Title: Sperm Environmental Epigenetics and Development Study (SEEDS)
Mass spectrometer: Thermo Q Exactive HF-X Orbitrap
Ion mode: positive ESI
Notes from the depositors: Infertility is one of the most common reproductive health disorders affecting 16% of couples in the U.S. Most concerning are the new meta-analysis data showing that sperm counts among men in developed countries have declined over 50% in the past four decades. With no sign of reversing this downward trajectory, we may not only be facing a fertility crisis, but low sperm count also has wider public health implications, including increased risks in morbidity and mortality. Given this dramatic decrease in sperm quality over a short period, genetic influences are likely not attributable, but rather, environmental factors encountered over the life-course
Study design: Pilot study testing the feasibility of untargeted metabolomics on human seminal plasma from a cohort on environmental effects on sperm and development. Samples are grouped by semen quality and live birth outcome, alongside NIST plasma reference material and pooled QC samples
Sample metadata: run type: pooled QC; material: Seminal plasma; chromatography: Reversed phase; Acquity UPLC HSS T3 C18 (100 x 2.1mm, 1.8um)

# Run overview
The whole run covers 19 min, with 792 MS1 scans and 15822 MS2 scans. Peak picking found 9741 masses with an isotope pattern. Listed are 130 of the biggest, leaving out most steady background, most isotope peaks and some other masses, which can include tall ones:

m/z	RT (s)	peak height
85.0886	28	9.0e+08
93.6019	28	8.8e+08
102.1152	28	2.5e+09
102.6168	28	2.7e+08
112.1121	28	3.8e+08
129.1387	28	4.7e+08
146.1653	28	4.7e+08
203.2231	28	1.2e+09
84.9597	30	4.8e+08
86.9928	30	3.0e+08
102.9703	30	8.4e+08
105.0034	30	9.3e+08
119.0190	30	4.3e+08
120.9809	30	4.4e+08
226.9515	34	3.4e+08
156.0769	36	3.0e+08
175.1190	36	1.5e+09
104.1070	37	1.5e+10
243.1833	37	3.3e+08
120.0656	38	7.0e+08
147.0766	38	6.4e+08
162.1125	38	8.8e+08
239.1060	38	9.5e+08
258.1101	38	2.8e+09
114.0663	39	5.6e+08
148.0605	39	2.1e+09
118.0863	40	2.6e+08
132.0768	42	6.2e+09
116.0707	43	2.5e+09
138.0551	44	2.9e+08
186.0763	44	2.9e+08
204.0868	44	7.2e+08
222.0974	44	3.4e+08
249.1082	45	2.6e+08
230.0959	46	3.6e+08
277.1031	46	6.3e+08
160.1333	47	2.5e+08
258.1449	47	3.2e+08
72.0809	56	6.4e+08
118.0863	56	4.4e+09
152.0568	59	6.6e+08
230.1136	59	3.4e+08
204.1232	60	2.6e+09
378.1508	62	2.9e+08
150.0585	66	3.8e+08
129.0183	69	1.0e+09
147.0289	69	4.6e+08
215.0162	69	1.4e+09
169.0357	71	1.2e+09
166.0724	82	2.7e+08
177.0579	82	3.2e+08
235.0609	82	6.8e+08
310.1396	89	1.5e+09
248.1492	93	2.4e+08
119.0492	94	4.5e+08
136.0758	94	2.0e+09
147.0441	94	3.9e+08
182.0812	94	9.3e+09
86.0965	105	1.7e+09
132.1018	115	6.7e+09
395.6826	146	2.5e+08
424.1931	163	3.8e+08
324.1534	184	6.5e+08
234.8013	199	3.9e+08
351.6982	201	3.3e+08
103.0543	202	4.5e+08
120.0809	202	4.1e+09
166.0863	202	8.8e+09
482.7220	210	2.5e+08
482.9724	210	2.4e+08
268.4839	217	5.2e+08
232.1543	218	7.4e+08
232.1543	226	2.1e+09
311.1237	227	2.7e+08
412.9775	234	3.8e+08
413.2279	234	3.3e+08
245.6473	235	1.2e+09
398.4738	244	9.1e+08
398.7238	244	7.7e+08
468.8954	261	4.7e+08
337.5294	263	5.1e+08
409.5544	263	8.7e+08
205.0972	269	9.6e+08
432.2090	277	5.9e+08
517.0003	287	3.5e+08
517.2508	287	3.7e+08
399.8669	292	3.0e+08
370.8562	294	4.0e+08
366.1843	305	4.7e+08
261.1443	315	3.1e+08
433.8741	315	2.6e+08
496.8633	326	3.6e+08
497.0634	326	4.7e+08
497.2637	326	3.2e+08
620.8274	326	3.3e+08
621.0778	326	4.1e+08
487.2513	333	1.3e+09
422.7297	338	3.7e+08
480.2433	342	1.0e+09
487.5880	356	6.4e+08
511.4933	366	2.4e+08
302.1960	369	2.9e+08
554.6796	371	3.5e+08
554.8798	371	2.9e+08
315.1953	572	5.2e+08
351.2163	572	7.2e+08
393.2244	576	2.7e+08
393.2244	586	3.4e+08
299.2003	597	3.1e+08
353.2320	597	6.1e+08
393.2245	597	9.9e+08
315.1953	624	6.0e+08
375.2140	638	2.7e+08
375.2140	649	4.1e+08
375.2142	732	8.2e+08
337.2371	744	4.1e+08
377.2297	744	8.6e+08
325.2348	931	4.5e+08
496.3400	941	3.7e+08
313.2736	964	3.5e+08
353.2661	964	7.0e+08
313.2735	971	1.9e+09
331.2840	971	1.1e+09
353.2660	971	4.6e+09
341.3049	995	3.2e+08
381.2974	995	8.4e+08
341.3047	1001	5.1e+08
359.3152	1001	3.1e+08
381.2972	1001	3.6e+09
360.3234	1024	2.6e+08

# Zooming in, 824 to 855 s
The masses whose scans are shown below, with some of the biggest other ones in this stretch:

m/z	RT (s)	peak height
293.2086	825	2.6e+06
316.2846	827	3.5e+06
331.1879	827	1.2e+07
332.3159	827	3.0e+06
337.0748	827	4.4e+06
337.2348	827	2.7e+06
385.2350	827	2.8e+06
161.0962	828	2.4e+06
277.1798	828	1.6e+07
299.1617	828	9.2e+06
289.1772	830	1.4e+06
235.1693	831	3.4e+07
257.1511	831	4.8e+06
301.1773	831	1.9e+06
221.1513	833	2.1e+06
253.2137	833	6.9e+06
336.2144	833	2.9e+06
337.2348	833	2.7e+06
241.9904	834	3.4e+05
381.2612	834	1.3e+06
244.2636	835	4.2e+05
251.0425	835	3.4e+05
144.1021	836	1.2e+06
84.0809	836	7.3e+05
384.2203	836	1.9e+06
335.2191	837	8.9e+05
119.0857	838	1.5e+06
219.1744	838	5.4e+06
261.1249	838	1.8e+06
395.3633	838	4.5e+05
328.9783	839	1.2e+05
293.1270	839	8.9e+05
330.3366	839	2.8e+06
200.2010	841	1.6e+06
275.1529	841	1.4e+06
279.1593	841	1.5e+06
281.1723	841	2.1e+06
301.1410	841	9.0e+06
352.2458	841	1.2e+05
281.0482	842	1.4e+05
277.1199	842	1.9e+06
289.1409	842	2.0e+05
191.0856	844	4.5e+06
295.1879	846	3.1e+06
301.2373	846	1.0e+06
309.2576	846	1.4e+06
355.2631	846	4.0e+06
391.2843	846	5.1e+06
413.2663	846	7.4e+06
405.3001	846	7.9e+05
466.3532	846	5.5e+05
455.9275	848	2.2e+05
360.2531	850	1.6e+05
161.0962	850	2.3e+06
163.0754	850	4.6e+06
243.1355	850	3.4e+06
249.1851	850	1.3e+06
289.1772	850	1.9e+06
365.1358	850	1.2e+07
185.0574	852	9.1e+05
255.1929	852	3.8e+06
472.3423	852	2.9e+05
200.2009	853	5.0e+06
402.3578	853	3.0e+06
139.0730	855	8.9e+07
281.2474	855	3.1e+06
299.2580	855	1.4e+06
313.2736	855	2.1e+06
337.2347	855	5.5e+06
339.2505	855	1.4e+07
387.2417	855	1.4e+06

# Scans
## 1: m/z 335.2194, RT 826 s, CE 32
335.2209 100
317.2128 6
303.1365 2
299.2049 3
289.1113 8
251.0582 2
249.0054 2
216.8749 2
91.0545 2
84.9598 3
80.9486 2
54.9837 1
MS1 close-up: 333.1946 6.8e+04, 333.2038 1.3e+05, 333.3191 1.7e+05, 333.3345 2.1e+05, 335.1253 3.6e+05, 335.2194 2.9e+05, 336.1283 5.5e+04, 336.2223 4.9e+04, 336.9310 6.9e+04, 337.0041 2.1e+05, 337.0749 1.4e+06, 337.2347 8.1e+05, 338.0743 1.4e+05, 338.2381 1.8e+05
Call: Ion formula probably C18H32NaO4+. This scan alone may not settle the call. The spectrum may be mixed.

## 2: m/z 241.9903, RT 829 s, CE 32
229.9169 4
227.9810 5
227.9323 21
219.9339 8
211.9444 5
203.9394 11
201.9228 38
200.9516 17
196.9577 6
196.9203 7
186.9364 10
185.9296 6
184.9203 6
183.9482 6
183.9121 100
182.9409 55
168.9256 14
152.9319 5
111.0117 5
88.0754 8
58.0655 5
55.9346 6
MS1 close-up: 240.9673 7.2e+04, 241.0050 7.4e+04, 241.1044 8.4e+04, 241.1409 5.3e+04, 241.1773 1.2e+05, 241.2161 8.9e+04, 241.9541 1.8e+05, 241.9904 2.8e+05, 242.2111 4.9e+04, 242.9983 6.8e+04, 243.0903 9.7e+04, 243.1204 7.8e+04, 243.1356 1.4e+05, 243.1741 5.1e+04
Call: Reads as inorganic or metal-containing ion. Estimated probability 0.80.

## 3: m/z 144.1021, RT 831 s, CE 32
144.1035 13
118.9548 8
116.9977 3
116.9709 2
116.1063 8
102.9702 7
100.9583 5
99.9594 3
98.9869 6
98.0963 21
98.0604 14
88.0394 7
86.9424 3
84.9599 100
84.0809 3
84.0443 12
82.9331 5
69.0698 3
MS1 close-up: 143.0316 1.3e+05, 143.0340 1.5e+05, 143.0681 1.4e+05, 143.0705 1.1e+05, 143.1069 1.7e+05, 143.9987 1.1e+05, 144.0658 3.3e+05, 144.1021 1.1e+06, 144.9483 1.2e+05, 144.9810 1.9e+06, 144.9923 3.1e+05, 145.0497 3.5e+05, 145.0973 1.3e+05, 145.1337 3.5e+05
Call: The ion is C7H14NO2+. Some main peaks are unassigned, so the spectrum may be mixed.

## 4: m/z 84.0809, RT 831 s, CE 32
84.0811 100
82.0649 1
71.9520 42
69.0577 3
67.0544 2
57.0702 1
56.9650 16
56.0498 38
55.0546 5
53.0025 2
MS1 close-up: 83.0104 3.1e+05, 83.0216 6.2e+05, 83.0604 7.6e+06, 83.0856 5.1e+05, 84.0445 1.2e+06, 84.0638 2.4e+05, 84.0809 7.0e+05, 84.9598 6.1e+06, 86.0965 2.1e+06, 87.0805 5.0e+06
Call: The ion is C5H10N+. This scan alone may not settle the call. The spectrum may be mixed.

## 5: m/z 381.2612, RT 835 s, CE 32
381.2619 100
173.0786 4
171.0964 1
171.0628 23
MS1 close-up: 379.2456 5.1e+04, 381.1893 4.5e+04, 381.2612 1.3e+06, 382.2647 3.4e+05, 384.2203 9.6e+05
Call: C20H38NaO5+; most likely C20H38O5 as [M+Na]+. No structure assigned. This scan alone may not settle the call. Estimated probability 0.78.
Peak formulas, by exact mass: 381.2619 precursor; 173.0786 C6H14NaO4+; 171.0628 C6H12NaO4+

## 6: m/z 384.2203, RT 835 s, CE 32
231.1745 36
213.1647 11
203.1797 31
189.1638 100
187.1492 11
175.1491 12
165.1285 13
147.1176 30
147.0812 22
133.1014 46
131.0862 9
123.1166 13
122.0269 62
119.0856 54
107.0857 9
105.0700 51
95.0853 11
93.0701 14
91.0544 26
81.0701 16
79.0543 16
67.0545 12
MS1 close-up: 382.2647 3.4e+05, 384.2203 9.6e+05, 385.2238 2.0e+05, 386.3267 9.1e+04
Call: C20H34NO4S+; most likely C20H33NO4S as [M+H]+. No structure assigned. Estimated probability 0.72.
Peak formulas, by exact mass: 231.1745 C16H23O+ loss of C4H11NO3S; 213.1647 C16H21+; 203.1797 C15H23+ loss of C5H11NO4S; 189.1638 C14H21+ loss of C6H13NO4S; 187.1492 C14H19+ loss of C6H15NO4S; 175.1491 C13H19+; 165.1285 C11H17O+; 147.1176 C11H15+; 147.0812 C10H11O+; 133.1014 C10H13+; 131.0862 C10H11+; 123.1166 C9H15+; 122.0269 C3H8NO2S+; 119.0856 C9H11+; 107.0857 C8H11+; 105.0700 C8H9+; 95.0853 C7H11+; 93.0701 C7H9+; 91.0544 C7H7+; 81.0701 C6H9+; 79.0543 C6H7+; 67.0545 C5H7+

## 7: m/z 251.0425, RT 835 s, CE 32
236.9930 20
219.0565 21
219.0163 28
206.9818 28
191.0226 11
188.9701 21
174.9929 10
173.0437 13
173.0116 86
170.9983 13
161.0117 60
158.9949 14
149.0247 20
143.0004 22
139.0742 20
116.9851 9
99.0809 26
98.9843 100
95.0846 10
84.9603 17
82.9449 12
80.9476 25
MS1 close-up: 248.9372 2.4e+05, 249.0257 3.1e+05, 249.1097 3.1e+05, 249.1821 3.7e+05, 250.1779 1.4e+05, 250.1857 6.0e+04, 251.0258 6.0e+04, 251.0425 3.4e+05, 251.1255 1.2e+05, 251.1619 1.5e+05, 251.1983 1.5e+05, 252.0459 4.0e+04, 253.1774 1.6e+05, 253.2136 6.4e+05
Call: Reads as metal adduct ion. Estimated probability 0.53. The spectrum may be mixed.

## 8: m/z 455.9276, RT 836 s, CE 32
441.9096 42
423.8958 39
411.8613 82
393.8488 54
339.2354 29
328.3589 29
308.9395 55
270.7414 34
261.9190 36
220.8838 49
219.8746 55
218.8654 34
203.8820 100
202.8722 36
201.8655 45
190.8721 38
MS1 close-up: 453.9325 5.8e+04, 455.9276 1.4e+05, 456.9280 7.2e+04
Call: Reads as inorganic or metal-containing ion. Estimated probability 0.80.

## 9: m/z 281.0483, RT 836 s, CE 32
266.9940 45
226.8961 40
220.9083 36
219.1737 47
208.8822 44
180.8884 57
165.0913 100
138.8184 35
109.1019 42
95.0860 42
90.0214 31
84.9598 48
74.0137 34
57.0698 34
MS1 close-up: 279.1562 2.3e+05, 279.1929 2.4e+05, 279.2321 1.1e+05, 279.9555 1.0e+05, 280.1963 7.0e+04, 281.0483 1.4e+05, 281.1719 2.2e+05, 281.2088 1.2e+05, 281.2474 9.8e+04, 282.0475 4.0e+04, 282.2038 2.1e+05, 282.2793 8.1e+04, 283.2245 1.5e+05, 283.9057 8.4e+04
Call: Reads as inorganic or metal-containing ion. This scan alone may not settle the call. Estimated probability 0.78. The spectrum may be mixed.

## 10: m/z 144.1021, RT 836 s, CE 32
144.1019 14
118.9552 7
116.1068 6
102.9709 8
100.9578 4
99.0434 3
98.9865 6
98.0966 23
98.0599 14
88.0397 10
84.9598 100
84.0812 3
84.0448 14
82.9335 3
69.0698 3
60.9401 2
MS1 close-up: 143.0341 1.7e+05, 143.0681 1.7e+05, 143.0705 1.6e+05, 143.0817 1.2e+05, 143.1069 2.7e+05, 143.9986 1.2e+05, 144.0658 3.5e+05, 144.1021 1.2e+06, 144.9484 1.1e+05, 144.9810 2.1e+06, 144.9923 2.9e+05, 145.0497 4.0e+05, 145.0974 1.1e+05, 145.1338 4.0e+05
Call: The ion is C7H14NO2+. Some main peaks are unassigned, so the spectrum may be mixed.

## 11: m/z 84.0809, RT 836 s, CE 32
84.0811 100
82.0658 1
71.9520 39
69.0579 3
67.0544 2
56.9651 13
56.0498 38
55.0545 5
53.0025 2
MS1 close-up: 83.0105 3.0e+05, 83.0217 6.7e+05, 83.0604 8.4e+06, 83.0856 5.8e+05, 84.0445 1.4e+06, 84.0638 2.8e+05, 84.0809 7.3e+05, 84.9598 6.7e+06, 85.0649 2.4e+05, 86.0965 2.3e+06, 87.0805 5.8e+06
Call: The ion is C5H10N+. This scan alone may not settle the call. The spectrum may be mixed.

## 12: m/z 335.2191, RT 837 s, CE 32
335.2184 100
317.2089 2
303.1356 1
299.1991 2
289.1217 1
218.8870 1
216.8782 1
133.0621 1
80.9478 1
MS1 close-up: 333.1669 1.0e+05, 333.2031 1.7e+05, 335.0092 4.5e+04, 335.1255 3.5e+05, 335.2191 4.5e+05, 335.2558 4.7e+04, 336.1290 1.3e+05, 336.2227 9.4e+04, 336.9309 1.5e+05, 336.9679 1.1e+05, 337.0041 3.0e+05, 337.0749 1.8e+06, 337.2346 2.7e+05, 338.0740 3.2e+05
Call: Ion formula probably C18H32NaO4+. Estimated probability 0.78.
Peak formulas, by exact mass: 335.2184 precursor; 317.2089 C18H30NaO3+ loss of H2O; 133.0621 C7H10NaO+

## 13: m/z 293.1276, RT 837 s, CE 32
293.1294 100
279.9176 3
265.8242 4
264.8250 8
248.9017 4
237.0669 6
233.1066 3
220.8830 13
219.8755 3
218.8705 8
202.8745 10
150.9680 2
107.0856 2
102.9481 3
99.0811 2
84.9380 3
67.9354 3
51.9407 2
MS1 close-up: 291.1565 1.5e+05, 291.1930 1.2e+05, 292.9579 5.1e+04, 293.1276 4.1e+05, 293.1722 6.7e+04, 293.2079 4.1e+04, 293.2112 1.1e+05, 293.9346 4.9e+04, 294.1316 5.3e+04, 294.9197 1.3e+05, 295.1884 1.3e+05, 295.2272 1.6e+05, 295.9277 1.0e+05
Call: Ion formula probably C14H23NaO3P+. This ion alone may not settle the call.

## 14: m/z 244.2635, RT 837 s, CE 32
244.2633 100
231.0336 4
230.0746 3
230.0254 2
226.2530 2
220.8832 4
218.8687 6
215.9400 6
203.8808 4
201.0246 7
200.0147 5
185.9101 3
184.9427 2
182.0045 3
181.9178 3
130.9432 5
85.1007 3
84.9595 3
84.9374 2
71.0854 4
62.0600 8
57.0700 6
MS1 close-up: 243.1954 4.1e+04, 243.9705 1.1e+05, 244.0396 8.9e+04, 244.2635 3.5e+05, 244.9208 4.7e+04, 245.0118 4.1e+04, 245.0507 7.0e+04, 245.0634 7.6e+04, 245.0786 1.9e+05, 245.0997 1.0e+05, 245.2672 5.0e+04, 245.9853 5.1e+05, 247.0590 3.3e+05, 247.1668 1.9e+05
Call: C15H34NO+; most likely C15H33NO as [M+H]+. No structure assigned.

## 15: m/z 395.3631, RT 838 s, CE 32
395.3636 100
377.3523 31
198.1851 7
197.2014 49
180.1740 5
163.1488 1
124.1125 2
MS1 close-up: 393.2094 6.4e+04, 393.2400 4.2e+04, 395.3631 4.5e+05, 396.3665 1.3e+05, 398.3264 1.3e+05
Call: Ion formula probably C24H47N2O2+. Estimated probability 0.78.
Peak formulas, by exact mass: 395.3636 precursor; 377.3523 C24H45N2O+ loss of H2O; 198.1851 C12H24NO+ loss of C12H23NO; 197.2014 C12H25N2+ loss of C12H22O2; 180.1740 C12H22N+

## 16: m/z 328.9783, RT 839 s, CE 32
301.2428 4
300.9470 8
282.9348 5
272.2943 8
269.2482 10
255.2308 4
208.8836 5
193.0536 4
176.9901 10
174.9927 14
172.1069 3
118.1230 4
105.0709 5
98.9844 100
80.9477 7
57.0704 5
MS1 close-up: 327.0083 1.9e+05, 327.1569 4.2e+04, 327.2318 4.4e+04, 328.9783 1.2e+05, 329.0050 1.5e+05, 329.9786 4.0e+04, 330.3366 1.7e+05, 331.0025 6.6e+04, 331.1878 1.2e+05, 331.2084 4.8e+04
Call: Reads as inorganic or metal-containing ion. Estimated probability 0.80. The spectrum may be mixed.

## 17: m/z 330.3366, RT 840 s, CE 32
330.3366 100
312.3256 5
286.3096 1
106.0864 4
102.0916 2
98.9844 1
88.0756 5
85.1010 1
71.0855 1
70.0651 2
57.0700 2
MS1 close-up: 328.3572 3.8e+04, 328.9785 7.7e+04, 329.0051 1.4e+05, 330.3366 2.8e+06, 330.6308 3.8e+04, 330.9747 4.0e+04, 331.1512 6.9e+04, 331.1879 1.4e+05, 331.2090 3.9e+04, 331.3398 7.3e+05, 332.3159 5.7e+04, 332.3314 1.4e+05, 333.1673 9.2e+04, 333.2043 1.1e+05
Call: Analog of Lauryldiethanolamine (CCCCCCCCCCCCN(CCO)CCO); mass difference +56.0626, +C4H8. So [M+H]+ of C20H43NO2. Suggests C4H8 more (longer chain). Treat the relationship as a lead only.
Peak formulas, by exact mass: 330.3366 precursor; 312.3256 C20H42NO+ loss of H2O; 286.3096 C18H40NO+ loss of C2H4O; 106.0864 C4H12NO2+; 102.0916 C5H12NO+; 88.0756 C4H10NO+; 85.1010 C6H13+; 71.0855 C5H11+; 70.0651 C4H8N+; 57.0700 C4H9+

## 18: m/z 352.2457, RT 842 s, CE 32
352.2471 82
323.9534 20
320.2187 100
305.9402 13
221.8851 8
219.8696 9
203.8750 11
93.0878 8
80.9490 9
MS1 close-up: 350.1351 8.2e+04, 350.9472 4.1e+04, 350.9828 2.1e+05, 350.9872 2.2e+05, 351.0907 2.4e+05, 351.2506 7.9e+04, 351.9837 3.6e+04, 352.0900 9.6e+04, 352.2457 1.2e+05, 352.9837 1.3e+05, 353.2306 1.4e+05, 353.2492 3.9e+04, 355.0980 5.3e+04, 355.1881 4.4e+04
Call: Ion formula probably C18H35NNaO4+. This ion alone may not settle the call. Estimated probability 0.78. The spectrum may be mixed.
Peak formulas, by exact mass: 352.2471 precursor; 320.2187 C17H31NNaO3+ loss of CH4O

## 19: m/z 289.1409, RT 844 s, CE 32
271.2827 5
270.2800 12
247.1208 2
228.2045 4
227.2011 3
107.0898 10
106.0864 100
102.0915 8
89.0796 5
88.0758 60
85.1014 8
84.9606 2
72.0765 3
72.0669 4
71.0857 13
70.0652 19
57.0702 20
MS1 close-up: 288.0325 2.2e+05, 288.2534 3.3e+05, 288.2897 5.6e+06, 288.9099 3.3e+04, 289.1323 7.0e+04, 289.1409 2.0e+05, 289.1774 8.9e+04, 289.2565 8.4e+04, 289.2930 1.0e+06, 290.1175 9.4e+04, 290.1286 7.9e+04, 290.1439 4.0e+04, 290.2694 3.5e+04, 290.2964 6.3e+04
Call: Small ions: 106.0864 C4H12NO2+, 102.0915 C5H12NO+, 88.0758 C4H10NO+, 85.1014 C6H13+, 71.0857 C5H11+, 70.0652 C4H8N+, 57.0702 C4H9+. The spectrum may be mixed.

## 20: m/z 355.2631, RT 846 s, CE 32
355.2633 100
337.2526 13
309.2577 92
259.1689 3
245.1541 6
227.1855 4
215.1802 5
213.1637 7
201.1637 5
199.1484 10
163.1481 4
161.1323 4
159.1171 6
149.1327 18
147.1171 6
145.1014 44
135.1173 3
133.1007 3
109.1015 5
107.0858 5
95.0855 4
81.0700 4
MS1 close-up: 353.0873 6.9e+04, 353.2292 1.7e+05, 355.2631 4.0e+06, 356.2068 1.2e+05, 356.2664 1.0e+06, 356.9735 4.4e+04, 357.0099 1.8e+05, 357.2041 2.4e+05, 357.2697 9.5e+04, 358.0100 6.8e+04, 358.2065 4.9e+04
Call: The ion is C24H35O2+. Estimated probability 1.00.
Peak formulas, by exact mass: 355.2633 precursor; 337.2526 C24H33O+ loss of H2O; 309.2577 C23H33+ loss of CH2O2; 245.1541 C16H21O2+ loss of C8H14; 215.1802 C16H23+ loss of C8H12O2; 213.1637 C16H21+ loss of C8H14O2; 201.1637 C15H21+ loss of C9H14O2; 199.1484 C15H19+ loss of C9H16O2; 163.1481 C12H19+ loss of C12H16O2; 161.1323 C12H17+ loss of C12H18O2; 159.1171 C12H15+ loss of C12H20O2; 149.1327 C11H17+; 147.1171 C11H15+; 145.1014 C11H13+; 109.1015 C8H13+; 107.0858 C8H11+; 95.0855 C7H11+; 81.0700 C6H9+

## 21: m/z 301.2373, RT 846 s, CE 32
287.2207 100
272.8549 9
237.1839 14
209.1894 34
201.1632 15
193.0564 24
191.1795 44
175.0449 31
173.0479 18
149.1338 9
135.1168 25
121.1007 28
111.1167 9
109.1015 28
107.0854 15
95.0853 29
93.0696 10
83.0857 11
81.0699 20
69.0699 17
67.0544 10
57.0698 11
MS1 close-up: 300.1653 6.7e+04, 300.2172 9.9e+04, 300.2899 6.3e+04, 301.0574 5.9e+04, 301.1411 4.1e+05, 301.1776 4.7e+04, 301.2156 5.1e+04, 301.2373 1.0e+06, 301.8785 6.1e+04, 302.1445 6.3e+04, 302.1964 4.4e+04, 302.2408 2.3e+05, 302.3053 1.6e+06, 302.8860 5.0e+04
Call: C17H33O4+; most likely C17H32O4 as [M+H]+. No structure assigned. Estimated probability 0.96. Class: Fatty Acyls.
Peak formulas, by exact mass: 209.1894 C14H25O+ loss of C3H8O3; 201.1632 C15H21+; 191.1795 C14H23+; 135.1168 C10H15+; 121.1007 C9H13+; 111.1167 C8H15+ loss of C9H18O4; 109.1015 C8H13+ loss of C9H20O4; 107.0854 C8H11+; 95.0853 C7H11+; 93.0696 C7H9+; 83.0857 C6H11+; 81.0699 C6H9+; 69.0699 C5H9+; 67.0544 C5H7+; 57.0698 C4H9+
Candidates for C17H32O4 [M+H]+, with the chance of each: Dimethyl Pentadecanedioate, COC(=O)CCCCCCCCCCCCCC(=O)OC: 0.15; something else: 0.85

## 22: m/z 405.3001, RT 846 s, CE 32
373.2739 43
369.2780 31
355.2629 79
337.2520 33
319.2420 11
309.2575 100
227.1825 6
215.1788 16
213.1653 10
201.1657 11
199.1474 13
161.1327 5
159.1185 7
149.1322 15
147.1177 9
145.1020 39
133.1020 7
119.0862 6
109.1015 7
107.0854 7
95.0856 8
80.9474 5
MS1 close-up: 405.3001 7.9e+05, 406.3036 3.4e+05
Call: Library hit: methyl (3alpha)-3-hydroxy-12-oxocholan-24-oate; C25H40O4; [M+H]+; COC(=O)CCC(C)C1CCC2C3CCC4CC(O)CCC4(C)C3CC(=O)C12C. Regioisomers cannot be ruled out by MS2.
Peak formulas, by exact mass: 373.2739 C24H37O3+ loss of CH4O; 369.2780 C25H37O2+ loss of 2 H2O; 355.2629 C24H35O2+; 337.2520 C24H33O+; 319.2420 C24H31+; 309.2575 C23H33+; 215.1788 C16H23+ loss of C9H18O4; 199.1474 C15H19+; 161.1327 C12H17+; 149.1322 C11H17+; 147.1177 C11H15+; 145.1020 C11H13+; 133.1020 C10H13+; 119.0862 C9H11+; 109.1015 C8H13+; 107.0854 C8H11+; 95.0856 C7H11+

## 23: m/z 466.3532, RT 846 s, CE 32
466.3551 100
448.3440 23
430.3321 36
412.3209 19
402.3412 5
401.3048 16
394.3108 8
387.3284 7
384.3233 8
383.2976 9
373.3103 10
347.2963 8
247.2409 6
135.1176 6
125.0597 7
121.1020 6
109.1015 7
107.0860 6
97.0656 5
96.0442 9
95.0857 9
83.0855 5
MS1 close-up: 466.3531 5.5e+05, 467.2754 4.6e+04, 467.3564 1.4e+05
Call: The ion is C27H48NO5+. Estimated probability 0.94.
Peak formulas, by exact mass: 466.3551 precursor; 448.3440 C27H46NO4+ loss of H2O; 430.3321 C27H44NO3+ loss of 2 H2O; 412.3209 C27H42NO2+ loss of 3 H2O; 401.3048 C26H41O3+; 394.3108 C27H40NO+; 373.3103 C25H41O2+ loss of C2H7NO3; 135.1176 C10H15+; 125.0597 C7H9O2+; 121.1020 C9H13+; 109.1015 C8H13+; 107.0860 C8H11+; 97.0656 C6H9O+; 96.0442 C5H6NO+; 95.0857 C7H11+; 83.0855 C6H11+

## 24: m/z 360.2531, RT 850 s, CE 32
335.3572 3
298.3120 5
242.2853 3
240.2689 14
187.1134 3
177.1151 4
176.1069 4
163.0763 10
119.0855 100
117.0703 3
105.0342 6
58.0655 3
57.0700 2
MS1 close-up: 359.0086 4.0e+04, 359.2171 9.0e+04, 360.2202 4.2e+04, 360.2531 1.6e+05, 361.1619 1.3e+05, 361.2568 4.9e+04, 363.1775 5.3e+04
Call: Ion formula probably C22H34NO3+. Estimated probability 0.87.
Peak formulas, by exact mass: 176.1069 C11H14NO+ loss of C11H20O2; 163.0763 C10H11O2+ loss of C12H23NO; 119.0855 C9H11+; 105.0342 C7H5O+

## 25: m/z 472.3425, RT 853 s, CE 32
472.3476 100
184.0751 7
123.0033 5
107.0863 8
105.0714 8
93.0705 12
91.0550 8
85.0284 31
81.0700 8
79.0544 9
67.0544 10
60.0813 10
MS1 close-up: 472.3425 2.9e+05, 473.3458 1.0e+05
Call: Small ions: 93.0705 C7H9+, 85.0284 C4H5O2+, 81.0700 C6H9+, 79.0544 C6H7+, 67.0544 C5H7+, 60.0813 C3H10N+. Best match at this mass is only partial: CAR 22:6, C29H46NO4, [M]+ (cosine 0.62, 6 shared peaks).

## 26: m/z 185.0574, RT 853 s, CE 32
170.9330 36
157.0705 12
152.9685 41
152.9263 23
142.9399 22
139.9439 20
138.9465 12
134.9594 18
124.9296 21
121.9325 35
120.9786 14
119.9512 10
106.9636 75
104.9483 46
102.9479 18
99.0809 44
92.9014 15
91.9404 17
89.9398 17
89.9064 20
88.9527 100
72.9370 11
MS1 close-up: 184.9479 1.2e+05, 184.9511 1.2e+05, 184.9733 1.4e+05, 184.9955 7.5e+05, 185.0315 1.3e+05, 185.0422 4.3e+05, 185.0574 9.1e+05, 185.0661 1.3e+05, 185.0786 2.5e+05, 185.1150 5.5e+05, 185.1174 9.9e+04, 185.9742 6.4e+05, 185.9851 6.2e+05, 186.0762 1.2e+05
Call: Not annotated. The spectrum may be mixed.

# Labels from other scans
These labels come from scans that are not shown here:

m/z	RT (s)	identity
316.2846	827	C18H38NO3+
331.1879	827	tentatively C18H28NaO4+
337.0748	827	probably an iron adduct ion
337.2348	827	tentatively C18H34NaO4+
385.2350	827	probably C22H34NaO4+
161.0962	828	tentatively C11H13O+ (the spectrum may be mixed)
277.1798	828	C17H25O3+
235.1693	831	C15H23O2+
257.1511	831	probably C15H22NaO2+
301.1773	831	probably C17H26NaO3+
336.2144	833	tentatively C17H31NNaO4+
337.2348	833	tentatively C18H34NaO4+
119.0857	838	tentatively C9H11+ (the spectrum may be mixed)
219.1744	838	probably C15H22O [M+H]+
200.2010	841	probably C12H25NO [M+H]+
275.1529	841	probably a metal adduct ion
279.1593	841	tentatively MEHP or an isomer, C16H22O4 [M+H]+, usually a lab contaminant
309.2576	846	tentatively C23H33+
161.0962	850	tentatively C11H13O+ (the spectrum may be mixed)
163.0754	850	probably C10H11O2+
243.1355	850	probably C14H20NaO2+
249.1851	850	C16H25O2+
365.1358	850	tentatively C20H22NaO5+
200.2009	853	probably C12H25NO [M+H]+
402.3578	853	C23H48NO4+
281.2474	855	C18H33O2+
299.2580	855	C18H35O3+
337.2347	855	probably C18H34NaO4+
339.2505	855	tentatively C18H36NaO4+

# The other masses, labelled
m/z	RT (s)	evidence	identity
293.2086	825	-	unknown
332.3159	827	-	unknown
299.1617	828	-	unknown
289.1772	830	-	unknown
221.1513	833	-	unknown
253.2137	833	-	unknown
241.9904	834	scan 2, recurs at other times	probably an inorganic or metal-containing ion (perhaps background, or a peak's tail)
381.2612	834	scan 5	probably C20H38O5 [M+Na]+
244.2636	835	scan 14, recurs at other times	probably C15H33NO [M+H]+ (perhaps background, or a peak's tail)
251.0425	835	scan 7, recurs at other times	probably a metal adduct ion (perhaps background, or a peak's tail)
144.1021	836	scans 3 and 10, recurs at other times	probably C7H14NO2+ (the spectrum may be mixed) (perhaps background, or a peak's tail)
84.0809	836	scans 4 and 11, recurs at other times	probably C5H10N+ (the spectrum may be mixed) (perhaps background, or a peak's tail)
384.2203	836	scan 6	probably C20H33NO4S [M+H]+
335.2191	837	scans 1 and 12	tentatively C18H32NaO4+ (the spectrum may be mixed)
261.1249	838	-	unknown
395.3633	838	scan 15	tentatively C24H47N2O2+
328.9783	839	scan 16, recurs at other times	probably an inorganic or metal-containing ion (perhaps background, or a peak's tail)
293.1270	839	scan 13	tentatively C14H23NaO3P+
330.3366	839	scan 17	probably C20H43NO2 [M+H]+
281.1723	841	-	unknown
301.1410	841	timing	probably [M+Na]+ of the molecule that gives 279.1593 (tentatively MEHP or an isomer), usually a lab contaminant
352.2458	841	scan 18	tentatively C18H35NNaO4+ (the spectrum may be mixed)
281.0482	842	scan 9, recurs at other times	probably an inorganic or metal-containing ion (perhaps background, or a peak's tail)
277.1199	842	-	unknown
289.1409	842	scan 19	unknown
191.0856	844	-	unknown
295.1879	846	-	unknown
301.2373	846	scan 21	probably C17H32O4 [M+H]+
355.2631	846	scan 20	C24H35O2+
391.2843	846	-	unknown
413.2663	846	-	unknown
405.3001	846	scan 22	putatively methyl (3alpha)-3-hydroxy-12-oxocholan-24-oate, C25H40O4 [M+H]+
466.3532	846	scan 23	C27H48NO5+
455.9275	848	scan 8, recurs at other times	probably an inorganic or metal-containing ion (perhaps background, or a peak's tail)
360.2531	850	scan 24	tentatively C22H34NO3+
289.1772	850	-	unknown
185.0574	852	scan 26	unknown
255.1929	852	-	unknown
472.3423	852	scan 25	unknown
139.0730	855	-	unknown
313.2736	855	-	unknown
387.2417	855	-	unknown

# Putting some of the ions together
- At 841 s, 2 masses probably come from one molecule, tentatively MEHP or an isomer (C16H22O4), usually a lab contaminant: 279.1593 [M+H]+ and 301.1410 [M+Na]+.